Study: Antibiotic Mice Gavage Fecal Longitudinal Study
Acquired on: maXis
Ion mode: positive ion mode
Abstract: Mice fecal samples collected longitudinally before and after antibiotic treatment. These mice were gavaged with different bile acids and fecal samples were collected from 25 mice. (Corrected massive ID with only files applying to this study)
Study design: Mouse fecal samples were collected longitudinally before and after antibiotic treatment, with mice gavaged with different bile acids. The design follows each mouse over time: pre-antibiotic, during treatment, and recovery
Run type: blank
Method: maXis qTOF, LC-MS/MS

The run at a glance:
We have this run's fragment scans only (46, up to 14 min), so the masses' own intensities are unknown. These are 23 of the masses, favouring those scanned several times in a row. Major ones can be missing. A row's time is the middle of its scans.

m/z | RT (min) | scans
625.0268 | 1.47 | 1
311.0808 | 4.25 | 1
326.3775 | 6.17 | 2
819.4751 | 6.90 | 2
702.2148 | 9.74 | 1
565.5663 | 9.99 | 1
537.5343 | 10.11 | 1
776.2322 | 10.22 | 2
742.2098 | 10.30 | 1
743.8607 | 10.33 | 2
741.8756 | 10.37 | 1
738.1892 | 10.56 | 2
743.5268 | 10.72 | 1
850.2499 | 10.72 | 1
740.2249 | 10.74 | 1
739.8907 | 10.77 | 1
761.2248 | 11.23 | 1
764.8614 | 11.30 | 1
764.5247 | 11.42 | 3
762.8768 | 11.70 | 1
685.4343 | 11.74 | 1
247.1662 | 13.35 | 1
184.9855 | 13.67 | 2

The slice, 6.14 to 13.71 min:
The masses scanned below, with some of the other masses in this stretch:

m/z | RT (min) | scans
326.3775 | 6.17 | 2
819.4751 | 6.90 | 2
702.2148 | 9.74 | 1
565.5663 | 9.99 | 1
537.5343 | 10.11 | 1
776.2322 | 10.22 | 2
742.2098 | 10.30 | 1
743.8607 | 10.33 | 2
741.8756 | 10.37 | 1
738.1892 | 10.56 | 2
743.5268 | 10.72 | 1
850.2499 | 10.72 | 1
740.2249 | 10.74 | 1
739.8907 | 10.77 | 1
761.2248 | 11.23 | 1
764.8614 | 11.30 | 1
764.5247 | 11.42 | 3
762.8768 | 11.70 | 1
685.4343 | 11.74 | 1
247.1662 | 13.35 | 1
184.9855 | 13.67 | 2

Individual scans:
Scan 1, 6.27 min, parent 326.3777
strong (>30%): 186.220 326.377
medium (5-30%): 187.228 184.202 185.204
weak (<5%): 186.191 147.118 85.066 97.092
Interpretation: Likely Didecyl-dimethylammonium, CCCCCCCCCC[N+](C)(C)CCCCCCCCCC or a close isomer (C22H48N, [M]+). Confidence 0.78. Class: Organonitrogen compounds. A better scan would help confirm this.
Structure candidates for C22H48N [M]+, most likely first:
  Didecyl-dimethylammonium, CCCCCCCCCC[N+](C)(C)CCCCCCCCCC (36%)
  not listed (64%)
Annotated peaks:
  186.220 = C12H28N+
  326.377 = precursor

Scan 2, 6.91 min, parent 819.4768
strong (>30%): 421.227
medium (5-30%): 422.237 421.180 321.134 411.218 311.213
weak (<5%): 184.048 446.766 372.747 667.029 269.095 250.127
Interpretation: The ion is C36H78NaO14P2+. A better scan would help confirm this. Confidence 0.97.
Annotated peaks:
  269.095 = C20H13O+

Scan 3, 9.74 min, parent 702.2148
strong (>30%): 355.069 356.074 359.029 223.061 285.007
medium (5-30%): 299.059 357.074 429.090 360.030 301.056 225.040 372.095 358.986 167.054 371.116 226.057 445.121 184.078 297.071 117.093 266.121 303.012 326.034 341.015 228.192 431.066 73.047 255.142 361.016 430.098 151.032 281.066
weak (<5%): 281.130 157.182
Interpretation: Reads as siloxane background ion. Confidence 0.95.

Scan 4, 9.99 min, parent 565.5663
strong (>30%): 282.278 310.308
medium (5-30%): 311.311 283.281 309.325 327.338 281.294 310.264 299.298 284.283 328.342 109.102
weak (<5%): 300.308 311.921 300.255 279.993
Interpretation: Likely N-[2-(hexadecanoylamino)ethyl]octadecanamide, CCCCCCCCCCCCCCCCCC(=O)NCCNC(=O)CCCCCCCCCCCCCCC or a close isomer (C36H72N2O2, [M+H]+). Confidence 0.73. Class: Fatty Acyls.
Annotated peaks:
  109.102 = C8H13+
  281.294 = C18H37N2+
  282.278 = C18H36NO+
  309.325 = C20H41N2+
  310.308 = C20H40NO+
  327.338 = C20H43N2O+

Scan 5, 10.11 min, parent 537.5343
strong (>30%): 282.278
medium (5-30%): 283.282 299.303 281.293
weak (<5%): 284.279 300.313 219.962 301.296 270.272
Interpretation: [M+H]+ of C34H68N2O2; a weak lead is N-[2-(hexadecanoylamino)ethyl]hexadecanamide, CCCCCCCCCCCCCCCC(=O)NCCNC(=O)CCCCCCCCCCCCCCC or something close to it. Confidence 0.68. Class: Fatty Acyls.
Annotated peaks:
  281.293 = C18H37N2+
  282.278 = C18H36NO+

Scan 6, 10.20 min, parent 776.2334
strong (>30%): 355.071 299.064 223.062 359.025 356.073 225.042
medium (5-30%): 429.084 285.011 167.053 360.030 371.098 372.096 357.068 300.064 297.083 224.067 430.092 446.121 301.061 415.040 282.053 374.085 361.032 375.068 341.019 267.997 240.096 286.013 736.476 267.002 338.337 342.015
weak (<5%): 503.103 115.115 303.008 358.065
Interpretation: Reads as siloxane background ion. Confidence 0.95.

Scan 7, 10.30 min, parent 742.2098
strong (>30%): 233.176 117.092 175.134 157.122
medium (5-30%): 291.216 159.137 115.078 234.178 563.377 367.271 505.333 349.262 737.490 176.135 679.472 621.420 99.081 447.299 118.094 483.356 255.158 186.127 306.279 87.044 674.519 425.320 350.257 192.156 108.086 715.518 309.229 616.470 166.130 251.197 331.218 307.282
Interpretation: Fragments with one fitting formula: 117.092 C6H13O2+, 99.081 C6H11O+, 87.044 C4H7O2+.

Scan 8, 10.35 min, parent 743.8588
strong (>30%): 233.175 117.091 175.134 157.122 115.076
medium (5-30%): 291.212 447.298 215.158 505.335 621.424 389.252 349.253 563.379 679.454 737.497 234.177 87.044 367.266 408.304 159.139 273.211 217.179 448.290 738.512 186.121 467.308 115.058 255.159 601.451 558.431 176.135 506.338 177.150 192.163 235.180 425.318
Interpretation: Fragments with one fitting formula: 115.076 C6H11O2+, 87.044 C4H7O2+.

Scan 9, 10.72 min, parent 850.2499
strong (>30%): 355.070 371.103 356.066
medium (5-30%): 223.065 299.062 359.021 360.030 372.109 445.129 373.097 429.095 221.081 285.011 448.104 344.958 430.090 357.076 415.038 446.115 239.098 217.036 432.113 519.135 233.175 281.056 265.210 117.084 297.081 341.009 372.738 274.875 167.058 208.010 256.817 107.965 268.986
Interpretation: Reads as siloxane background ion. Confidence 0.95.

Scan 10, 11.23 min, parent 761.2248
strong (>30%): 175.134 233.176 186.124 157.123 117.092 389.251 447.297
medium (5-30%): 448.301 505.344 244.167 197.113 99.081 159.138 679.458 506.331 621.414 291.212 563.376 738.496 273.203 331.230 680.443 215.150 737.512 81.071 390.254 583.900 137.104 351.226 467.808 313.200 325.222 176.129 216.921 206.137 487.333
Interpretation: Fragments with one fitting formula: 159.138 C9H19O2+, 117.092 C6H13O2+, 99.081 C6H11O+, 81.071 C6H9+.

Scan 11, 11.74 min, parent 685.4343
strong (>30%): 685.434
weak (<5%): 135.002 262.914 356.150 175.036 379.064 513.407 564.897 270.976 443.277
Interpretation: Tentative composition C42H63NaO4P+. Another ion of the same compound would help confirm this.

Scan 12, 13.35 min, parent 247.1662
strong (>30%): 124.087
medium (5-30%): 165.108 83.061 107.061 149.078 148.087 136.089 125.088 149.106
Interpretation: Tentative composition C12H19N6+. Confidence 0.74.
Annotated peaks:
  83.061 = C4H7N2+
  124.087 = C6H10N3+
  148.087 = C8H10N3+
  149.106 = C9H13N2+

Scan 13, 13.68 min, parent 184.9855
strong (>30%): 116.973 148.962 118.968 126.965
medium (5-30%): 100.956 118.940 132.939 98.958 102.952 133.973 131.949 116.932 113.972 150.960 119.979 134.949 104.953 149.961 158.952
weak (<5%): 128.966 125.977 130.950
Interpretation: Reads as inorganic or metal-containing ion. Confidence 0.80.

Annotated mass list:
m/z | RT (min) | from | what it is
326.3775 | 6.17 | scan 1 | likely Didecyl-dimethylammonium or an isomer, C22H48N [M]+, usually a lab contaminant
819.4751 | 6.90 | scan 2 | probably C36H78NaO14P2+
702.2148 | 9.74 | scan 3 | probably a siloxane background ion
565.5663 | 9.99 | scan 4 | likely N-[2-(hexadecanoylamino)ethyl]octadecanamide or an isomer, C36H72N2O2 [M+H]+, usually a lab contaminant
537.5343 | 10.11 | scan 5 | tentatively N-[2-(hexadecanoylamino)ethyl]hexadecanamide or an isomer, C34H68N2O2 [M+H]+, usually a lab contaminant
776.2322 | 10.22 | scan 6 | probably a siloxane background ion
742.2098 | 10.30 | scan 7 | unknown
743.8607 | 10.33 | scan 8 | unknown
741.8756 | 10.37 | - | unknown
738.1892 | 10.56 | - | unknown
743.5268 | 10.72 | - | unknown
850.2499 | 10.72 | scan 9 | probably a siloxane background ion
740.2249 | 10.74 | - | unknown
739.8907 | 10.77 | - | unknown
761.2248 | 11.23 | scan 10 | unknown
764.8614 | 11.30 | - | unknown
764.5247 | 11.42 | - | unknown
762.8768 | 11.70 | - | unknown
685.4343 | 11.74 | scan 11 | tentatively C42H63NaO4P+
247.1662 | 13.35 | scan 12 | tentatively C12H19N6+
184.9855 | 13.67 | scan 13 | probably an inorganic or metal-containing ion